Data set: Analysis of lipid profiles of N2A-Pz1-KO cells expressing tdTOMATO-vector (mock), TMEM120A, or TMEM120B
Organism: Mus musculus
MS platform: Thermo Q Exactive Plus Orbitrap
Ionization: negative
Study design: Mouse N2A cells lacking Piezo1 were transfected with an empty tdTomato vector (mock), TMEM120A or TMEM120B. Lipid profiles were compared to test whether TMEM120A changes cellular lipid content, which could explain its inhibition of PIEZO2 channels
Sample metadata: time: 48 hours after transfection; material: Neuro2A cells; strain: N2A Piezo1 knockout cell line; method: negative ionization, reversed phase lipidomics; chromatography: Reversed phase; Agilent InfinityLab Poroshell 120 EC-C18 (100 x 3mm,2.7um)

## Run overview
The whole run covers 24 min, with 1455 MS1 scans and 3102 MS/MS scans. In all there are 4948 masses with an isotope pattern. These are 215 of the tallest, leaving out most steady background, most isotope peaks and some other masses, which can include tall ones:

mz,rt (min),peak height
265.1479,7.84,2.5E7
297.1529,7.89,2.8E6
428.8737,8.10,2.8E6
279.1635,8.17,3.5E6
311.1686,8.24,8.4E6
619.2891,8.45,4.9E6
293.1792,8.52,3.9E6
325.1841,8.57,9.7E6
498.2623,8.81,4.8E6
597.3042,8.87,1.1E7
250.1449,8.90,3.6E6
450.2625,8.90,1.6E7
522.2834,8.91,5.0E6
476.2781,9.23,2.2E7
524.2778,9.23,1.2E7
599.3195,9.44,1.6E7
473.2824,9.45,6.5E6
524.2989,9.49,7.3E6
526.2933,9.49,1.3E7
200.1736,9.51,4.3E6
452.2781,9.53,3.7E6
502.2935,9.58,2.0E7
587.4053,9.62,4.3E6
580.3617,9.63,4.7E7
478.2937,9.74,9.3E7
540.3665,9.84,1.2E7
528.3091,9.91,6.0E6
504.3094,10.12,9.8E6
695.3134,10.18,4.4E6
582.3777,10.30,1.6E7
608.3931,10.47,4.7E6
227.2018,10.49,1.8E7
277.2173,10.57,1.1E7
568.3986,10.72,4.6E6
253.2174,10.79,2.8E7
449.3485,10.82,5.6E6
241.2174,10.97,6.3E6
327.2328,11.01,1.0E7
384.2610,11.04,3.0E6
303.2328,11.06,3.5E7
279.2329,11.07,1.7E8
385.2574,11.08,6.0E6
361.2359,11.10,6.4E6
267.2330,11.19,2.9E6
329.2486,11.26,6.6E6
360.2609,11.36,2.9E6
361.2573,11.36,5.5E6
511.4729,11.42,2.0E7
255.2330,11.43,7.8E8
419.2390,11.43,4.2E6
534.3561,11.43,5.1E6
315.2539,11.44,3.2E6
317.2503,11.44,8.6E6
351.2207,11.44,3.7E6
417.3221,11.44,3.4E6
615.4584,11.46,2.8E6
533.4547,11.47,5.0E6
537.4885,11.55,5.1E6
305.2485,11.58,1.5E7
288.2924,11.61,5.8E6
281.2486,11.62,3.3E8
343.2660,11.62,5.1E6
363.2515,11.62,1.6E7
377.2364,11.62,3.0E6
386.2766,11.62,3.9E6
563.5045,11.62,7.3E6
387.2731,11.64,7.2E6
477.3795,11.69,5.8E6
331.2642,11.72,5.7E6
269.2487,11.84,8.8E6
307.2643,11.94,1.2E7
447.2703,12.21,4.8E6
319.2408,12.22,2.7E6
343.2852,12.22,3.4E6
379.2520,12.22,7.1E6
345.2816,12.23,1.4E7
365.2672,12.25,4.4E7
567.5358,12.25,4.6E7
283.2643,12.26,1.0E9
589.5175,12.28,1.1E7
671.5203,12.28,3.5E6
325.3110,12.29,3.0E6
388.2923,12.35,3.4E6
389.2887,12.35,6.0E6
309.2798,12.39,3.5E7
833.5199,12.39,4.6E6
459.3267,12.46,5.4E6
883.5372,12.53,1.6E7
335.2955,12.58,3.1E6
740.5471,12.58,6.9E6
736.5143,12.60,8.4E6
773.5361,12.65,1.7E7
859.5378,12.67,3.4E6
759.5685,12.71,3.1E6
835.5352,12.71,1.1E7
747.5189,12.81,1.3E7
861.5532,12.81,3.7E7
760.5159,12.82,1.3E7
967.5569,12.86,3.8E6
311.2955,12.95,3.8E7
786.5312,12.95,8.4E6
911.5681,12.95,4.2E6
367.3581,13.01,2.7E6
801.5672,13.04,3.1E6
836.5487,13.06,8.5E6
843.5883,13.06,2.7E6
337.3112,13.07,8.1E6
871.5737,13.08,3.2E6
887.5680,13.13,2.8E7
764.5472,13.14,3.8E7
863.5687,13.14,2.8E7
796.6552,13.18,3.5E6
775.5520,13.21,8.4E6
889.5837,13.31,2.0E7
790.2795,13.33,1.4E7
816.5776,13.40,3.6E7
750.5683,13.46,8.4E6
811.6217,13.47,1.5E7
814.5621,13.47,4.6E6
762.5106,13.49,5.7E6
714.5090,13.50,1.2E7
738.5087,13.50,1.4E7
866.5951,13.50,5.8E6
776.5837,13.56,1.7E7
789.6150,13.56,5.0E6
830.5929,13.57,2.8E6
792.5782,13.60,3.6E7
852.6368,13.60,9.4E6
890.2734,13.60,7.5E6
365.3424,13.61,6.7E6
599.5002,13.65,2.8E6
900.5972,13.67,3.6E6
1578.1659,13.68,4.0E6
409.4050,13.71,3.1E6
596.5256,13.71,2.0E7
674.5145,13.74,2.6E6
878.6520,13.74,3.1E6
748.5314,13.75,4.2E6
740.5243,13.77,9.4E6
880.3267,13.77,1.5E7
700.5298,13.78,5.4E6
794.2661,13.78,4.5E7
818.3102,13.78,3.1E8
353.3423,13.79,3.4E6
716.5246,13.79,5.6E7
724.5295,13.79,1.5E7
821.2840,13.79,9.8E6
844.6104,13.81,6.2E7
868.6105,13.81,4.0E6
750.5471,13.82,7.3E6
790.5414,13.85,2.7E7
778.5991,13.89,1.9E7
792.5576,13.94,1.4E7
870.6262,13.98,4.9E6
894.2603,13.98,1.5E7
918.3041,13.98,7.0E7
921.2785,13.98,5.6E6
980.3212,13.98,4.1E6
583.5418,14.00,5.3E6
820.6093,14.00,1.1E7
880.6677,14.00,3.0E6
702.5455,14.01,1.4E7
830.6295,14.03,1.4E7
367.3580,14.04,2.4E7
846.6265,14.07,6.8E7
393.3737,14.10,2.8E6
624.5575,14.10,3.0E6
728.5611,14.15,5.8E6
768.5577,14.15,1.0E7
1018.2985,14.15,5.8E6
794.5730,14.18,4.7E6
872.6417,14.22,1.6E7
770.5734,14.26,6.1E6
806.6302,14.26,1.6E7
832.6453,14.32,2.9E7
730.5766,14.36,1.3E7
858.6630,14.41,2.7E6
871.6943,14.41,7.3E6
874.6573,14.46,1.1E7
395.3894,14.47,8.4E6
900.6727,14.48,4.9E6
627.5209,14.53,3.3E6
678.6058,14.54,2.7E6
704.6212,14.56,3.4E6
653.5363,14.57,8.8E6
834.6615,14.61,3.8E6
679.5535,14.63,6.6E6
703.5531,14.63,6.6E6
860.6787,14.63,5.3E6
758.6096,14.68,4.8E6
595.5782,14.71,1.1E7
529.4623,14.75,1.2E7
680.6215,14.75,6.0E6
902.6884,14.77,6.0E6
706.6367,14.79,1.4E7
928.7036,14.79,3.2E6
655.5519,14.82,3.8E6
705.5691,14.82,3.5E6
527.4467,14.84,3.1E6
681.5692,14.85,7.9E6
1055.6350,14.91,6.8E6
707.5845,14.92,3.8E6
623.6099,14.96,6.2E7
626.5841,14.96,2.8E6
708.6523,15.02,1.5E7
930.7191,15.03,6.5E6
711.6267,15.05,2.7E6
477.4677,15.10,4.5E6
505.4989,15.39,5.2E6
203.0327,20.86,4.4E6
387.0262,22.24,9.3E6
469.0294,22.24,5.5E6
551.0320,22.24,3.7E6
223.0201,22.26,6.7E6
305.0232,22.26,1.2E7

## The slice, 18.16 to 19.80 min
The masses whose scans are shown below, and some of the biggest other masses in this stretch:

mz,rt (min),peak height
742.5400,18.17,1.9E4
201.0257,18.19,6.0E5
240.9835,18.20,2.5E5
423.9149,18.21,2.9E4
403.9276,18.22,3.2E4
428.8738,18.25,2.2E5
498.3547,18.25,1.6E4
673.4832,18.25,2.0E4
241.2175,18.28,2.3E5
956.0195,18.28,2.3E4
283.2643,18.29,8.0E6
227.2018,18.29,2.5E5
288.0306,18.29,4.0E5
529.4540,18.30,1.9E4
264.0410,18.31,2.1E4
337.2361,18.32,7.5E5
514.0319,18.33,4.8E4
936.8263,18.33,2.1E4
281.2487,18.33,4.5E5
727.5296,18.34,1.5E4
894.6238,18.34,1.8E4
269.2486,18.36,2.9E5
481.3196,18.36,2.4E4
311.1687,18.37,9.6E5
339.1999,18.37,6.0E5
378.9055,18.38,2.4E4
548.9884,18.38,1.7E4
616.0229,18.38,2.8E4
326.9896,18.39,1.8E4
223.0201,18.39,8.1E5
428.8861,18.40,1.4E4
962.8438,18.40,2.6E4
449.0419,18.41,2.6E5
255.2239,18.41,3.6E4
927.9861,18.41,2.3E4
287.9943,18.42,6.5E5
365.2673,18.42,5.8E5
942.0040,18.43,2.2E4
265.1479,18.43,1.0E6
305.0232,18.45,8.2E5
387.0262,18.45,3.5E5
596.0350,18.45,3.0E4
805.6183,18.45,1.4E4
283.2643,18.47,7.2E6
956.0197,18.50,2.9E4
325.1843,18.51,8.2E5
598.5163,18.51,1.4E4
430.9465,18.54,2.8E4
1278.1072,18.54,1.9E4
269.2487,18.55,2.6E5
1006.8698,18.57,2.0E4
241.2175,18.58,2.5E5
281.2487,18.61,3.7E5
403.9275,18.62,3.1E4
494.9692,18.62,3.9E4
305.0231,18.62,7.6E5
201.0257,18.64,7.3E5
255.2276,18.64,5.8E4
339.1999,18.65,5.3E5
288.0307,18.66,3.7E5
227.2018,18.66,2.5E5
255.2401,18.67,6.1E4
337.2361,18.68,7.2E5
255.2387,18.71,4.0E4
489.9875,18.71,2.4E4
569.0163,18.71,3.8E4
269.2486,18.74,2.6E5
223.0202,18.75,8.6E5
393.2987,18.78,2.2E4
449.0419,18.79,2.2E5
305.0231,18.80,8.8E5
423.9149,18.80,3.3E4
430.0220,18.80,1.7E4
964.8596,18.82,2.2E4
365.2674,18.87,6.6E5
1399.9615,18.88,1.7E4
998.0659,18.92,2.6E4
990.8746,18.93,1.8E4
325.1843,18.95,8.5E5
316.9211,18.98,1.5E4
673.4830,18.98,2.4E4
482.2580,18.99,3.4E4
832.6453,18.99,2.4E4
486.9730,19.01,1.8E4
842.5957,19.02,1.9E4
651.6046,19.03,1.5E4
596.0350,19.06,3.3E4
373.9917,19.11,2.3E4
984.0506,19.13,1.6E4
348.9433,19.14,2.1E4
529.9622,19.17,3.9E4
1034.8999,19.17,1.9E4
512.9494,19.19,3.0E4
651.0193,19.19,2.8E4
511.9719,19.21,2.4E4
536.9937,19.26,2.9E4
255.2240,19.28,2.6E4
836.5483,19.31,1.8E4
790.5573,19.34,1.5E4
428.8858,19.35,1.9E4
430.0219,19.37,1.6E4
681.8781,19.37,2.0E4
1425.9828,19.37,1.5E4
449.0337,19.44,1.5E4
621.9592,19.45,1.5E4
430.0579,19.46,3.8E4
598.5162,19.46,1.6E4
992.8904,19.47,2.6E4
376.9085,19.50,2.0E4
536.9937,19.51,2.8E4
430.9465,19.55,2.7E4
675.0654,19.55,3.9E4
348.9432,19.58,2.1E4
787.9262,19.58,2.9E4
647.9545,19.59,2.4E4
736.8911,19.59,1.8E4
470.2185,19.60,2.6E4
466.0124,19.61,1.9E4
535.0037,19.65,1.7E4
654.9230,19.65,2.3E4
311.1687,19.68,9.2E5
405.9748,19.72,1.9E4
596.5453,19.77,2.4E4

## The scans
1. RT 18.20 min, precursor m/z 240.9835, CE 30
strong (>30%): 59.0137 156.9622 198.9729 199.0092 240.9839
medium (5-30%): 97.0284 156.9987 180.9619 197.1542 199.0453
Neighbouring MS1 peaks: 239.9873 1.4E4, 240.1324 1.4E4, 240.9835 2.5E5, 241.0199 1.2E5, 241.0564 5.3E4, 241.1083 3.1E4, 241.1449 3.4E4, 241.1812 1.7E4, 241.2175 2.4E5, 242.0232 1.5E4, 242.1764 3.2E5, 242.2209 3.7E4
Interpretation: Precursor loses C2H2O to 198.9729. The spectrum may be mixed.

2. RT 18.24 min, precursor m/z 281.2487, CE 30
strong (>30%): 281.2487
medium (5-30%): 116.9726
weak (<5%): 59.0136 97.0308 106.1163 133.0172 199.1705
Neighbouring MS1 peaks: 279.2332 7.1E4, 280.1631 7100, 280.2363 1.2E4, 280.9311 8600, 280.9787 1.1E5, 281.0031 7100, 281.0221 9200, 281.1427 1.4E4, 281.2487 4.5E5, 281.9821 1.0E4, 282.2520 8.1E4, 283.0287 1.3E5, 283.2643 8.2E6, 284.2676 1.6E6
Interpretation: Best ion formula, uncertain: C18H33O2-.

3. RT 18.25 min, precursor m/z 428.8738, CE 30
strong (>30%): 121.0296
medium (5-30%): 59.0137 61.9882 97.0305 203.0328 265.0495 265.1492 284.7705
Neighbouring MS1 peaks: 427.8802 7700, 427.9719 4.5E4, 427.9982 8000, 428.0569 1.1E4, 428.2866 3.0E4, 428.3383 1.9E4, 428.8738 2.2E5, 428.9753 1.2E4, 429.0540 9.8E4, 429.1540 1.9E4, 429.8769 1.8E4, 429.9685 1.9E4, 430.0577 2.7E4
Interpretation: Small ions: 97.0305 C5H5O2-, 59.0137 C2H3O2-.

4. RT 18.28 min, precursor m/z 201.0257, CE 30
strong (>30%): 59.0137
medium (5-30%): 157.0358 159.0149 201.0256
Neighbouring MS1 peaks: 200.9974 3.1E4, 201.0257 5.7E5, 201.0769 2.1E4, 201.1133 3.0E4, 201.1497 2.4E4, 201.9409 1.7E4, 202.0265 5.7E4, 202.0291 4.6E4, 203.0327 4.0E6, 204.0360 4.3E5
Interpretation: Ranked ion formulas (unconfirmed): C5H5N4O5- 0.37.

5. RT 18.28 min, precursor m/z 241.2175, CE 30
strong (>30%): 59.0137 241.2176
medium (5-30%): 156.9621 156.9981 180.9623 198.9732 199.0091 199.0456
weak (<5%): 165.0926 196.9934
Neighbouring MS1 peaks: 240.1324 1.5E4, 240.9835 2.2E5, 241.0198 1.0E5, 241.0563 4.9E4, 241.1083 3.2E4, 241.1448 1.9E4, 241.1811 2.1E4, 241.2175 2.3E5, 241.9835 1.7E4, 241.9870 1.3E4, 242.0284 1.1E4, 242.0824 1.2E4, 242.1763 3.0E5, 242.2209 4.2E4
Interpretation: Likely formula C15H30O2 ([M-H]-, ion C15H29O2-). The spectrum may be mixed.

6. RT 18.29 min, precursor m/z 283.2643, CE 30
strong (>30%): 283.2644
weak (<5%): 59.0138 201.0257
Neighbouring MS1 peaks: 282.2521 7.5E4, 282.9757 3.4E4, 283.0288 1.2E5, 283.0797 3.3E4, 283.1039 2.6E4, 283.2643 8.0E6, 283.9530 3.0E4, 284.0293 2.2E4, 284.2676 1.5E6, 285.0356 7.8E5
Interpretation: Ion formula C18H35O2-; adduct and structure open.

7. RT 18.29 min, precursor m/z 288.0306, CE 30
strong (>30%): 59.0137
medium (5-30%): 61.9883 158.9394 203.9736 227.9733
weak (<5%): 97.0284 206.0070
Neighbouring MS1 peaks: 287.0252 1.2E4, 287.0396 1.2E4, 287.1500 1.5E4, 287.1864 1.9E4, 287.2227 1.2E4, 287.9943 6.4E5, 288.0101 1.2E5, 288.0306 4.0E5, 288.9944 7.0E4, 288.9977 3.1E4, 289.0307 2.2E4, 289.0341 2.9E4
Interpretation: Small ions: 59.0137 C2H3O2-. Ranked ion formulas (unconfirmed): C7H15NO7PS- 0.08. The spectrum may be mixed.

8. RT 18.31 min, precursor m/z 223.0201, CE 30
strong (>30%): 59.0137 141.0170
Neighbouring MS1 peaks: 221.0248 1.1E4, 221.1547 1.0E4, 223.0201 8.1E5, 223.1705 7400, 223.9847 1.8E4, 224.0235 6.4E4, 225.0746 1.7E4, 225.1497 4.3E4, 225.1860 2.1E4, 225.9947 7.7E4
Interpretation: Probably not a sample metabolite as such: salt cluster ion, C6H9O6Na2-.

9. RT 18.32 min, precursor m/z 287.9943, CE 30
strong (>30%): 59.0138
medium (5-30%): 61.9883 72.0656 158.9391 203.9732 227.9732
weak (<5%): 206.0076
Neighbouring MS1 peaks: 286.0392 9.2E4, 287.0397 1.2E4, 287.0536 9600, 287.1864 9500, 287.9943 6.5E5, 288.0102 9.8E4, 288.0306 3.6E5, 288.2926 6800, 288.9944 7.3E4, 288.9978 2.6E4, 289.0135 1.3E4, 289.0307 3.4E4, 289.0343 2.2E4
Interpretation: Precursor loses C2H4O2 to 227.9732. Small ions: 59.0138 C2H3O2-. Ranked ion formulas (unconfirmed): C6H11NO8PS- 0.09.

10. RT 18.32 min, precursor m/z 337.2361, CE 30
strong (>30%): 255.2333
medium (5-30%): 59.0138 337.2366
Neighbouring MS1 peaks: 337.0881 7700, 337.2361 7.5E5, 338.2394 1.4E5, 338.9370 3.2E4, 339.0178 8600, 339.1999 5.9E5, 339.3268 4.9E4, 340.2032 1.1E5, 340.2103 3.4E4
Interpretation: Best ion formula, uncertain: C18H34NaO4-. This ion alone may not settle the call.
Fragment ions: 337.2366 C18H34NaO4- precursor; 255.2333 C16H31O2- loss of C2H3NaO2; 59.0138 C2H3O2-

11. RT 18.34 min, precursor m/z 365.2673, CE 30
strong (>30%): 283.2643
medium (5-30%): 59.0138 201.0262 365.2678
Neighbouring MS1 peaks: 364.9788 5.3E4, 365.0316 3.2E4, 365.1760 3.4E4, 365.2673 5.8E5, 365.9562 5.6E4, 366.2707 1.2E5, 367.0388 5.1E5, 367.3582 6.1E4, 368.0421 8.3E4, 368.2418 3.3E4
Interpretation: Small ions: 59.0138 C2H3O2-. Ranked ion formulas (unconfirmed): C20H36F3O2- 0.21.

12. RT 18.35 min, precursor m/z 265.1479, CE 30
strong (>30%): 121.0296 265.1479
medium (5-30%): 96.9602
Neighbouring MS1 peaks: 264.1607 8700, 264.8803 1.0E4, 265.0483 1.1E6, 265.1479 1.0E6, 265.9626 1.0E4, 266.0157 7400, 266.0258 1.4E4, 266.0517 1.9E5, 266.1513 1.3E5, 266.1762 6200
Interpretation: Ion formula C12H25O4S-; adduct and structure open. The spectrum may be mixed.

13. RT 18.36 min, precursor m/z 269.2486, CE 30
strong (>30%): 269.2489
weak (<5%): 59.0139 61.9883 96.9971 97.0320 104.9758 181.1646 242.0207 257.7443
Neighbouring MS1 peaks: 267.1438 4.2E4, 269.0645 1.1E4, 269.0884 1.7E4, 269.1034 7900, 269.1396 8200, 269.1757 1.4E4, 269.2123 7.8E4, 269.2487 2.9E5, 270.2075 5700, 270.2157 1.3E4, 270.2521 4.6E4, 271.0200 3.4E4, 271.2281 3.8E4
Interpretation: Best ion formula, uncertain: C17H33O2-.

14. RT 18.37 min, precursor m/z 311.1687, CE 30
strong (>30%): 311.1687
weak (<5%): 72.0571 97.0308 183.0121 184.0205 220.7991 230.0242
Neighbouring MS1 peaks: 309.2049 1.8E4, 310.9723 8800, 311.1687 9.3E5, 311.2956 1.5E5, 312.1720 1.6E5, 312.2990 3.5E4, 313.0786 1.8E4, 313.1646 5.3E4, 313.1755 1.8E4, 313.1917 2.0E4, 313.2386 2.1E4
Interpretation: [M-H]- of C17H28O3S; a weak lead is 4-undecan-3-ylbenzenesulfonic acid, CCCCCCCCC(CC)c1ccc(S(=O)(=O)O)cc1 or something close to it. Class: Benzene and substituted derivatives.
Fragment ions: 311.1687 C17H27O3S- precursor; 184.0205 C8H8O3S-•; 183.0121 C8H7O3S-
Structure candidates for C17H28O3S [M-H]-, most likely first: 4-undecan-3-ylbenzenesulfonic acid, CCCCCCCCC(CC)c1ccc(S(=O)(=O)O)cc1 0.06; 4-undecan-2-ylbenzenesulfonic acid, CCCCCCCCCC(C)c1ccc(S(=O)(=O)O)cc1 0.06; C11-LAS, CCCCCCC(CCCC)c1ccc(S(=O)(=O)O)cc1 0.03; something else 0.85

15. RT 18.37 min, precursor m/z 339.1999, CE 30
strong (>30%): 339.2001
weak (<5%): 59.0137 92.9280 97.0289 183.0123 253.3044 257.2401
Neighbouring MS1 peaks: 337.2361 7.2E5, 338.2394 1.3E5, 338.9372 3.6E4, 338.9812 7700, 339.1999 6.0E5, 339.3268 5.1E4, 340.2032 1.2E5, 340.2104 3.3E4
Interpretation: Best ion formula, uncertain: C19H31O3S-.
Fragment ions: 339.2001 C19H31O3S- precursor; 183.0123 C8H7O3S-; 97.0289 C5H5O2-; 59.0137 C2H3O2-
Structure candidates for C19H32O3S [M-H]-, most likely first: 4-tridecylbenzenesulfonic acid, CCCCCCCCCCCCCc1ccc(S(=O)(=O)O)cc1 0.07; 4-tridecan-3-ylbenzenesulfonic acid, CCCCCCCCCCC(CC)c1ccc(S(=O)(=O)O)cc1 0.05; something else 0.88

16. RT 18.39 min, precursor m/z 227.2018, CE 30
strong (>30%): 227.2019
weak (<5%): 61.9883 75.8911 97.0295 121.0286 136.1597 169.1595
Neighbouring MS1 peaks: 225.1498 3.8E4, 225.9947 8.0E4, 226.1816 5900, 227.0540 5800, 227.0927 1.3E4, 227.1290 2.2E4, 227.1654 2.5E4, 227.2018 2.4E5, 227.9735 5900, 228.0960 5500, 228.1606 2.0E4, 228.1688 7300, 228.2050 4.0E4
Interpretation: Best ion formula, uncertain: C14H27O2-.

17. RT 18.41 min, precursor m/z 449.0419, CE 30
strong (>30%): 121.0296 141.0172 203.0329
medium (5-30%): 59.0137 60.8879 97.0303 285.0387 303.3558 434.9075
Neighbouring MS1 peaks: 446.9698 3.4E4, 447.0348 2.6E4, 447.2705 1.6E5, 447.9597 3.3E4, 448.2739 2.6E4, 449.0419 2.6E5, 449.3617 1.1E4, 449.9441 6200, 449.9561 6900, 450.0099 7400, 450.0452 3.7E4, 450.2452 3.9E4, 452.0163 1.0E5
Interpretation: Small ions: 97.0303 C5H5O2-, 59.0137 C2H3O2-.

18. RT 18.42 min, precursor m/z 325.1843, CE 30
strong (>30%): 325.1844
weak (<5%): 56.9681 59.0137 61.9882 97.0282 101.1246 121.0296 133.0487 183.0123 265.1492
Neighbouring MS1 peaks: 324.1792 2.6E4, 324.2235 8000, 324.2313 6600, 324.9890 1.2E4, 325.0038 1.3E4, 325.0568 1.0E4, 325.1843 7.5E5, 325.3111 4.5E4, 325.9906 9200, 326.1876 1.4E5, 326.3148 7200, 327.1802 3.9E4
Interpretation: Ion formula C18H29O3S-; adduct and structure open. A better scan would help confirm this.
Fragment ions: 325.1844 C18H29O3S- precursor; 183.0123 C8H7O3S-; 121.0296 C7H5O2-; 59.0137 C2H3O2-

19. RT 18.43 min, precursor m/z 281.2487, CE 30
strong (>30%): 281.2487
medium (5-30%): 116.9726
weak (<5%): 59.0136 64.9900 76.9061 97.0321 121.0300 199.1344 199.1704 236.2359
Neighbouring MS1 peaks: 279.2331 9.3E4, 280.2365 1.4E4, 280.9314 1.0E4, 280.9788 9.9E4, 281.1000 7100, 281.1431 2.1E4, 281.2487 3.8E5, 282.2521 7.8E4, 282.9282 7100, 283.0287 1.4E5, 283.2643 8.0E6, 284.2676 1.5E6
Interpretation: Best ion formula, uncertain: C18H33O2-.

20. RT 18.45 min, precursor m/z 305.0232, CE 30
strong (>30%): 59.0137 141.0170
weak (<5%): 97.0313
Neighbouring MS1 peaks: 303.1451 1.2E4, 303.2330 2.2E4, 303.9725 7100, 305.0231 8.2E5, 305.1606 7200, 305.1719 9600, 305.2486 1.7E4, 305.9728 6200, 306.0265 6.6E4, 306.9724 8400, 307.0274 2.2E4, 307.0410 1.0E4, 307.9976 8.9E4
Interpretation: Probably not a sample metabolite as such: salt cluster ion, C8H12O8Na3-.

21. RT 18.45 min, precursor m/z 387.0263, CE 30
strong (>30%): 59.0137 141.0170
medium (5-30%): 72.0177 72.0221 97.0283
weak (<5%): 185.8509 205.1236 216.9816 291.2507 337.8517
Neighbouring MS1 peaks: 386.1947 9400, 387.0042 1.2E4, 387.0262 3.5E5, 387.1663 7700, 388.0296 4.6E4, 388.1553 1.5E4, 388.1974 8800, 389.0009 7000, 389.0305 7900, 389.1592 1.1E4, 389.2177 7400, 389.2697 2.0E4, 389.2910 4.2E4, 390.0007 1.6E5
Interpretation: Probably not a sample metabolite as such: salt cluster ion, C10H15O10Na4-.

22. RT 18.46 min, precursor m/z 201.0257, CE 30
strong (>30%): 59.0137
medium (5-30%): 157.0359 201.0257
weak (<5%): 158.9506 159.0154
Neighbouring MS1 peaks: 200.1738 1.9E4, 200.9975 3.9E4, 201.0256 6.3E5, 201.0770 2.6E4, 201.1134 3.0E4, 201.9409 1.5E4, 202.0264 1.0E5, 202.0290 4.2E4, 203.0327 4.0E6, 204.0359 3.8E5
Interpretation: Ranked ion formulas (unconfirmed): C5H5N4O5- 0.41.

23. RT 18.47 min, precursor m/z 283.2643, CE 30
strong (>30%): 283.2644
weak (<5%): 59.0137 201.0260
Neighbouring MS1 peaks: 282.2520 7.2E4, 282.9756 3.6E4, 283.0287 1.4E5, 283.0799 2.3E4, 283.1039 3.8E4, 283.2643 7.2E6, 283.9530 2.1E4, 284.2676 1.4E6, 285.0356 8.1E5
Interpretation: Ion formula C18H35O2-; adduct and structure open.

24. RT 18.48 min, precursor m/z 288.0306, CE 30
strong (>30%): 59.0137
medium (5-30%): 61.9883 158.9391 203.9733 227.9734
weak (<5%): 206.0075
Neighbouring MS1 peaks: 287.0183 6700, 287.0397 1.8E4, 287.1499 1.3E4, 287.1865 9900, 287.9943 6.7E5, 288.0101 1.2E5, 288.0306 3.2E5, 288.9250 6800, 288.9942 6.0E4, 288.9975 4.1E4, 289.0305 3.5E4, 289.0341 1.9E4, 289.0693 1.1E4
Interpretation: Small ions: 59.0137 C2H3O2-. Ranked ion formulas (unconfirmed): C7H15NO7PS- 0.11. The spectrum may be mixed.

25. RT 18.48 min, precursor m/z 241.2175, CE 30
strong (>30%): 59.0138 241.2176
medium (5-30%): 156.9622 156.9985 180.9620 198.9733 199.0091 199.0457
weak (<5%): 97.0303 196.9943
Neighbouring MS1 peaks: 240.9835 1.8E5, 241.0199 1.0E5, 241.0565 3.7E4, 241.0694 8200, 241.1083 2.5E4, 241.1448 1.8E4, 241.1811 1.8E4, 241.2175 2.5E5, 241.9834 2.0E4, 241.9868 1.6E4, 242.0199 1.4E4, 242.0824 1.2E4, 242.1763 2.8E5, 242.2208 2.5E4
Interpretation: Likely formula C15H30O2 ([M-H]-, ion C15H29O2-). The spectrum may be mixed.

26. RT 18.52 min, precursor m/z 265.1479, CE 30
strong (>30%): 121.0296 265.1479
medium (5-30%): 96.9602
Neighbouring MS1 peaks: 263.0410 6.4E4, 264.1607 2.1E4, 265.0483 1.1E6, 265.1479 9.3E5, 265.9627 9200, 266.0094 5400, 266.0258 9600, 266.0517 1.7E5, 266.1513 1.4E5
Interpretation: Ion formula C12H25O4S-; adduct and structure open. The spectrum may be mixed.

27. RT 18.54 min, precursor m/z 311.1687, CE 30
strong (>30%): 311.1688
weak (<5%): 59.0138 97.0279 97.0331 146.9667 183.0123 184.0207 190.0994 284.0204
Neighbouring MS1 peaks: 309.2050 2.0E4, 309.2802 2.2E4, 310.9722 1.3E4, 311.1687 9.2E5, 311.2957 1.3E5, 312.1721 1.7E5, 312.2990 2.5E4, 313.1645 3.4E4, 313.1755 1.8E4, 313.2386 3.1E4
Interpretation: [M-H]- of C17H28O3S; a weak lead is 4-undecan-3-ylbenzenesulfonic acid, CCCCCCCCC(CC)c1ccc(S(=O)(=O)O)cc1 or something close to it. Class: Benzene and substituted derivatives.
Fragment ions: 311.1688 C17H27O3S- precursor; 190.0994 C12H14O2-•; 184.0207 C8H8O3S-•; 183.0123 C8H7O3S-; 59.0138 C2H3O2-
Structure candidates for C17H28O3S [M-H]-, most likely first: 4-undecan-3-ylbenzenesulfonic acid, CCCCCCCCC(CC)c1ccc(S(=O)(=O)O)cc1 0.06; 4-undecan-2-ylbenzenesulfonic acid, CCCCCCCCCC(C)c1ccc(S(=O)(=O)O)cc1 0.06; C11-LAS, CCCCCCC(CCCC)c1ccc(S(=O)(=O)O)cc1 0.03; something else 0.85

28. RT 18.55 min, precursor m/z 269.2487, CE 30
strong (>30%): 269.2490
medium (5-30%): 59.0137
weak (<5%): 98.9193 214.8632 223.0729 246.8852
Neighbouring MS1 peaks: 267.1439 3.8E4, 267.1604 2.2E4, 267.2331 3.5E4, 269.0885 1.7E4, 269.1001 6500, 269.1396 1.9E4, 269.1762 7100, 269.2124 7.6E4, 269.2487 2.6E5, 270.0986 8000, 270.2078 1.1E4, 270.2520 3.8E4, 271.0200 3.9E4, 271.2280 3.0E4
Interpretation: Best ion formula, uncertain: C17H33O2-.

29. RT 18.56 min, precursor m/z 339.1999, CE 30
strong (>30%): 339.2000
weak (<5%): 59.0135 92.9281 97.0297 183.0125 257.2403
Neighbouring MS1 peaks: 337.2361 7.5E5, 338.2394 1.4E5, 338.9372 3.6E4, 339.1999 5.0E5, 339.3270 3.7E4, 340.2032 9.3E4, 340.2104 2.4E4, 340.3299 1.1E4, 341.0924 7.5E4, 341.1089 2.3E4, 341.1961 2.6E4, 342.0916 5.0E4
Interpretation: Best ion formula, uncertain: C19H31O3S-.
Fragment ions: 339.2000 C19H31O3S- precursor; 183.0125 C8H7O3S-; 97.0297 C5H5O2-; 59.0135 C2H3O2-
Structure candidates for C19H32O3S [M-H]-, most likely first: 4-tridecylbenzenesulfonic acid, CCCCCCCCCCCCCc1ccc(S(=O)(=O)O)cc1 0.07; 4-tridecan-3-ylbenzenesulfonic acid, CCCCCCCCCCC(CC)c1ccc(S(=O)(=O)O)cc1 0.05; something else 0.88

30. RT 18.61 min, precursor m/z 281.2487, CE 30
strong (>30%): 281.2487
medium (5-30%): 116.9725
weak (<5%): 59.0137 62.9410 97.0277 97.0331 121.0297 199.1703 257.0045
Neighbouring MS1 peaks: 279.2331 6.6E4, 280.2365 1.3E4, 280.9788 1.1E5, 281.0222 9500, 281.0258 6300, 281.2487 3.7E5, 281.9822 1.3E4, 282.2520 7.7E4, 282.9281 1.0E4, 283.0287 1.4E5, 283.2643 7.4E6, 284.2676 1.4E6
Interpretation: Best ion formula, uncertain: C18H33O2-.

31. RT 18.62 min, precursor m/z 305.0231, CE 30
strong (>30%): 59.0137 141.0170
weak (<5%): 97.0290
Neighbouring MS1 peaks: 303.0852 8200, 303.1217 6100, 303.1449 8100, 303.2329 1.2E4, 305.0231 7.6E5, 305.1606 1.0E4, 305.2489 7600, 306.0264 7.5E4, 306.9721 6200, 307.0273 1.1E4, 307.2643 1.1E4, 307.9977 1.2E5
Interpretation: Probably not a sample metabolite as such: salt cluster ion, C8H12O8Na3-.

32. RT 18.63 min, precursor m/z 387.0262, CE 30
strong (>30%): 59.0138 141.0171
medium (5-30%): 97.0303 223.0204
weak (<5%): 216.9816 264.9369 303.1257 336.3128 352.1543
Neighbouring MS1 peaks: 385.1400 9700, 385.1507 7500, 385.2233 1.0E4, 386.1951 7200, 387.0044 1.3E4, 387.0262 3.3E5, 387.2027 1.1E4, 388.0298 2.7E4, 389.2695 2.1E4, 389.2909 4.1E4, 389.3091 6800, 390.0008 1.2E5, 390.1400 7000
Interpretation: Probably not a sample metabolite as such: salt cluster ion, C10H15O10Na4-.

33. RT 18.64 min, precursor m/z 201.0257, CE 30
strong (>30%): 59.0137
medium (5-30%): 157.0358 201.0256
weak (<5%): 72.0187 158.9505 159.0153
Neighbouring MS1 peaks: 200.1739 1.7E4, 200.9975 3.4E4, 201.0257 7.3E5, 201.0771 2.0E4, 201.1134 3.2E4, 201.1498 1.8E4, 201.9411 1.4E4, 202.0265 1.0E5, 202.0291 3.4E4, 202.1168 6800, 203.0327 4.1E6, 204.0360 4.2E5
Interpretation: Ranked ion formulas (unconfirmed): C5H5N4O5- 0.36.

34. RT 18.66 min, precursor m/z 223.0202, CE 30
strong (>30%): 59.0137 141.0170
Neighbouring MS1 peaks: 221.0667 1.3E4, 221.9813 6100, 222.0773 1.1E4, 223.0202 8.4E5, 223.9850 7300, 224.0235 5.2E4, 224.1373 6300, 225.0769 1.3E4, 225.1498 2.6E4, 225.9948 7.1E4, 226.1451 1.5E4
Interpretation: Probably not a sample metabolite as such: salt cluster ion, C6H9O6Na2-.

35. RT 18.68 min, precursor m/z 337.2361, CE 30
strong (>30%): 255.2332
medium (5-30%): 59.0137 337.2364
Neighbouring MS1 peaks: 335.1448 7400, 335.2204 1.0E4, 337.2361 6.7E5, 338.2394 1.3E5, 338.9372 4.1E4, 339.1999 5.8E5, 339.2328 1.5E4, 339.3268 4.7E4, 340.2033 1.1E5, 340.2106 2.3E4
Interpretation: Best ion formula, uncertain: C18H34NaO4-. This ion alone may not settle the call.
Fragment ions: 337.2364 C18H34NaO4- precursor; 255.2332 C16H31O2- loss of C2H3NaO2; 59.0137 C2H3O2-

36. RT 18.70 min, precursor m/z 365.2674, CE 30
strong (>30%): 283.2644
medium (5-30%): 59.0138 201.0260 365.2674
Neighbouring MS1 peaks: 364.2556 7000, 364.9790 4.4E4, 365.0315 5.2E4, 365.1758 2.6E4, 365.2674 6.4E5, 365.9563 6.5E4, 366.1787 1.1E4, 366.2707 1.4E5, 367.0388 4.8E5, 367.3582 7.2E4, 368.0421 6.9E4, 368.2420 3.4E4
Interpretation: Small ions: 59.0138 C2H3O2-.

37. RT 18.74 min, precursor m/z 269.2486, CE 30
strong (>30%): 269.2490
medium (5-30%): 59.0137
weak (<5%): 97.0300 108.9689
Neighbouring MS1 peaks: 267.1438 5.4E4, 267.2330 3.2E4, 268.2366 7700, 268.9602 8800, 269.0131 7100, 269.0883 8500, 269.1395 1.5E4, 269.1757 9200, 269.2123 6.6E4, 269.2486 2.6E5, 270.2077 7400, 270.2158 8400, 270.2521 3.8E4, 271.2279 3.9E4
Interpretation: Best ion formula, uncertain: C17H33O2-.
Fragment ions: 269.2490 C17H33O2- precursor; 59.0137 C2H3O2-
Structure candidates for C17H34O2 [M-H]-, most likely first: Pentadecyl acetate, CCCCCCCCCCCCCCCOC(C)=O 0.08; pentadecan-7-yl acetate, CCCCCCCCC(CCCCCC)OC(C)=O 0.04; something else 0.88

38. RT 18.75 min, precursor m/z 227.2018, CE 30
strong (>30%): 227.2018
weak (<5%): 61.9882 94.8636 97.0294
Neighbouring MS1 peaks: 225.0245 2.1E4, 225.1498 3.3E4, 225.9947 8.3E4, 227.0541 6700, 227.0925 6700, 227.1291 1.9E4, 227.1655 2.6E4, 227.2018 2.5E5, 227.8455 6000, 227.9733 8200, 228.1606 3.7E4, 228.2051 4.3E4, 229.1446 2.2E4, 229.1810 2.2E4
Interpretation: Best ion formula, uncertain: C14H27O2-.

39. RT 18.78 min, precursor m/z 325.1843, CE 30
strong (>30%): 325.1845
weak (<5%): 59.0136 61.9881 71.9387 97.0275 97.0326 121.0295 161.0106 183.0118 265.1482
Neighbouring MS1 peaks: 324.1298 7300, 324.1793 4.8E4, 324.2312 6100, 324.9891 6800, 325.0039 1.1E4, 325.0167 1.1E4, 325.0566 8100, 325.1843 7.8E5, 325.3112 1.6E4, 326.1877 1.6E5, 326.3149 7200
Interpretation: Ion formula C18H29O3S-; adduct and structure open.

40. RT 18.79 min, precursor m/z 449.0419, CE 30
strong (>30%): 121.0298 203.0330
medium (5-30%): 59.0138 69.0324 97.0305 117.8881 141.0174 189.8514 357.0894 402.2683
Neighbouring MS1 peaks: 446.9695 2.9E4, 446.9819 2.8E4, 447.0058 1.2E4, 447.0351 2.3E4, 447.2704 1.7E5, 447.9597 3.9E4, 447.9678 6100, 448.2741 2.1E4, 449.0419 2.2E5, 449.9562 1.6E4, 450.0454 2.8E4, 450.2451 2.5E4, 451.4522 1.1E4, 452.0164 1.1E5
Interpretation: Small ions: 97.0305 C5H5O2-, 59.0138 C2H3O2-.

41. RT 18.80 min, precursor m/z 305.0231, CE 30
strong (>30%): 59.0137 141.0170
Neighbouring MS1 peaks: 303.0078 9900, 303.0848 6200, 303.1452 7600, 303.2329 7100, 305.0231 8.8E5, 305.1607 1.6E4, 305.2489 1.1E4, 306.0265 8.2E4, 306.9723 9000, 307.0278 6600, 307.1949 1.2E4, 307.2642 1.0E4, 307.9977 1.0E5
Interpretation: Probably not a sample metabolite as such: salt cluster ion, C8H12O8Na3-.

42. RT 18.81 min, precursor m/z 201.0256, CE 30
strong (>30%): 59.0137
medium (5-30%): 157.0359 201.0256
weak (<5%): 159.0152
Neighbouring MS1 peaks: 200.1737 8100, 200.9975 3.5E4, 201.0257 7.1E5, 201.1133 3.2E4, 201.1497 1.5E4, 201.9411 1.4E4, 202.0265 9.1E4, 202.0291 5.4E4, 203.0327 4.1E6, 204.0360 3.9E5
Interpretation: Ranked ion formulas (unconfirmed): C5H5N4O5- 0.18.

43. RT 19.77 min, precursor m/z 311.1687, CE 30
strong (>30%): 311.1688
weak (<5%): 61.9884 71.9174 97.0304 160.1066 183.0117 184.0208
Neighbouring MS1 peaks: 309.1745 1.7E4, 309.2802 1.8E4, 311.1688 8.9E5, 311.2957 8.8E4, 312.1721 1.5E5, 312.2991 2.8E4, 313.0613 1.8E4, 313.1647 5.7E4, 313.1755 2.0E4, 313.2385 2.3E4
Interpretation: Ion formula C17H27O3S-; adduct and structure open. Class: Benzene and substituted derivatives.
Fragment ions: 311.1688 C17H27O3S- precursor; 184.0208 C8H8O3S-•; 183.0117 C8H7O3S-; 97.0304 C5H5O2-

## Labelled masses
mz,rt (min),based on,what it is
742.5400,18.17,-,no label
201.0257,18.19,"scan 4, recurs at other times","no label (perhaps background, or a peak's tail)"
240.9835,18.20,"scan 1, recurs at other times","no label (perhaps background, or a peak's tail)"
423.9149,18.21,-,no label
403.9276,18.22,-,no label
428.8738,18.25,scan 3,no label
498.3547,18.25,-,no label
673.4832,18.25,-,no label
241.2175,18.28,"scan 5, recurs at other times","probably C15H30O2 [M-H]- (the spectrum may be mixed) (perhaps background, or a peak's tail)"
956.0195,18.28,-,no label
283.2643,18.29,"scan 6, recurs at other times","probably C18H35O2- (perhaps background, or a peak's tail)"
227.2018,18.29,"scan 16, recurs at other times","tentatively C14H27O2- (perhaps background, or a peak's tail)"
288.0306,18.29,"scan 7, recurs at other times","no label (perhaps background, or a peak's tail)"
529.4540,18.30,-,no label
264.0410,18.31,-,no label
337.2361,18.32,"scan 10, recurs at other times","tentatively C18H34NaO4- (perhaps background, or a peak's tail)"
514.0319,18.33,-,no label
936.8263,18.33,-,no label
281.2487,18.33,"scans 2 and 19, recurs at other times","tentatively C18H33O2- (perhaps background, or a peak's tail)"
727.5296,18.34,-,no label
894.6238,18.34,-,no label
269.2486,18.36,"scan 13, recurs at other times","tentatively C17H33O2- (perhaps background, or a peak's tail)"
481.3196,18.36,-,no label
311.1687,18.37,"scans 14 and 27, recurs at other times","tentatively 4-undecan-3-ylbenzenesulfonic acid or an isomer, C17H28O3S [M-H]-, usually a lab contaminant (perhaps background, or a peak's tail)"
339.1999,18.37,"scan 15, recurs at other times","tentatively C19H31O3S- (perhaps background, or a peak's tail)"
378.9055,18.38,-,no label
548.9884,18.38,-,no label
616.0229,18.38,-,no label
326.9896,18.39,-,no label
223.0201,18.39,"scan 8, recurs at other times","probably a salt cluster ion (perhaps background, or a peak's tail)"
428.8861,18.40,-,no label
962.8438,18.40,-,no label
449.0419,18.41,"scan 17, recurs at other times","no label (perhaps background, or a peak's tail)"
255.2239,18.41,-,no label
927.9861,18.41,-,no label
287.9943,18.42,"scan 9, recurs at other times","no label (perhaps background, or a peak's tail)"
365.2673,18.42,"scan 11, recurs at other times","no label (perhaps background, or a peak's tail)"
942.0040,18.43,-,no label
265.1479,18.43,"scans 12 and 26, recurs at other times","probably C12H25O4S- (the spectrum may be mixed) (perhaps background, or a peak's tail)"
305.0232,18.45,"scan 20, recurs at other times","probably a salt cluster ion (perhaps background, or a peak's tail)"
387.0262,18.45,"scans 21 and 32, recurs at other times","probably a salt cluster ion (perhaps background, or a peak's tail)"
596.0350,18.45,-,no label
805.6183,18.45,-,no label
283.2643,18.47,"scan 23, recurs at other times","probably C18H35O2- (perhaps background, or a peak's tail)"
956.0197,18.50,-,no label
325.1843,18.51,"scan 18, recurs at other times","probably C18H29O3S- (perhaps background, or a peak's tail)"
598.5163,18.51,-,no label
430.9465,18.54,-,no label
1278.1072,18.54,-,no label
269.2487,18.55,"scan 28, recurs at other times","tentatively C17H33O2- (perhaps background, or a peak's tail)"
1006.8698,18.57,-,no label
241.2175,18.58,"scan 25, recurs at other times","probably C15H30O2 [M-H]- (the spectrum may be mixed) (perhaps background, or a peak's tail)"
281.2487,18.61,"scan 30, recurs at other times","tentatively C18H33O2- (perhaps background, or a peak's tail)"
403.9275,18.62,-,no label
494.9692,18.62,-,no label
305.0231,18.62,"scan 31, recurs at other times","probably a salt cluster ion (perhaps background, or a peak's tail)"
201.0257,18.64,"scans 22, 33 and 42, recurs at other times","no label (perhaps background, or a peak's tail)"
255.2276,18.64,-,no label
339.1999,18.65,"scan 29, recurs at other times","tentatively C19H31O3S- (perhaps background, or a peak's tail)"
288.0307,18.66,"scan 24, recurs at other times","no label (perhaps background, or a peak's tail)"
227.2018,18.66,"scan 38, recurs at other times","tentatively C14H27O2- (perhaps background, or a peak's tail)"
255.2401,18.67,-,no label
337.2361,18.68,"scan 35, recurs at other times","tentatively C18H34NaO4- (perhaps background, or a peak's tail)"
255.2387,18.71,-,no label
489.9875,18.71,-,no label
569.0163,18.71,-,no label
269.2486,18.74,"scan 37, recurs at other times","tentatively C17H33O2- (perhaps background, or a peak's tail)"
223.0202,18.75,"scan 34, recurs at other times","probably a salt cluster ion (perhaps background, or a peak's tail)"
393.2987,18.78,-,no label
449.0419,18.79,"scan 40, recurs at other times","no label (perhaps background, or a peak's tail)"
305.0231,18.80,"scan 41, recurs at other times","probably a salt cluster ion (perhaps background, or a peak's tail)"
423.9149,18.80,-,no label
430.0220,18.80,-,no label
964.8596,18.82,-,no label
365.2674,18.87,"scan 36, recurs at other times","no label (perhaps background, or a peak's tail)"
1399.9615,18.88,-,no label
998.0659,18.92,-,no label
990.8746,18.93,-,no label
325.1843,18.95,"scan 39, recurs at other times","probably C18H29O3S- (perhaps background, or a peak's tail)"
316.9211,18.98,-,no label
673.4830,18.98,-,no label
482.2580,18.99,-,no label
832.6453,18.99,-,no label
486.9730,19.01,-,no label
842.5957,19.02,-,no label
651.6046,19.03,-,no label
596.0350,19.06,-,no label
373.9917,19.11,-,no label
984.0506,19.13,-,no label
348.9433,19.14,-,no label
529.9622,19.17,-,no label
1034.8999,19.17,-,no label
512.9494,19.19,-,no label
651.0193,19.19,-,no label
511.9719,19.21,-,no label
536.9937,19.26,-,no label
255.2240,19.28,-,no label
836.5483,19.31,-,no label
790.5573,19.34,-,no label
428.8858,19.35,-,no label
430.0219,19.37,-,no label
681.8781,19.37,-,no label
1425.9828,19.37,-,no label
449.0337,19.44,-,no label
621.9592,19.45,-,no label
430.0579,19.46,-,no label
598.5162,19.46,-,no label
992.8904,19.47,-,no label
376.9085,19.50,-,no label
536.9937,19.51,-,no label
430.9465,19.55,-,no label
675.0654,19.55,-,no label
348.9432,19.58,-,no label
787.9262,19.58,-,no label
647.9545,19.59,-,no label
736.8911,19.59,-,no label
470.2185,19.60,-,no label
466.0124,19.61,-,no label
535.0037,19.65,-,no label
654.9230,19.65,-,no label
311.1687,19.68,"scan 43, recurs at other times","C17H27O3S- (perhaps background, or a peak's tail)"
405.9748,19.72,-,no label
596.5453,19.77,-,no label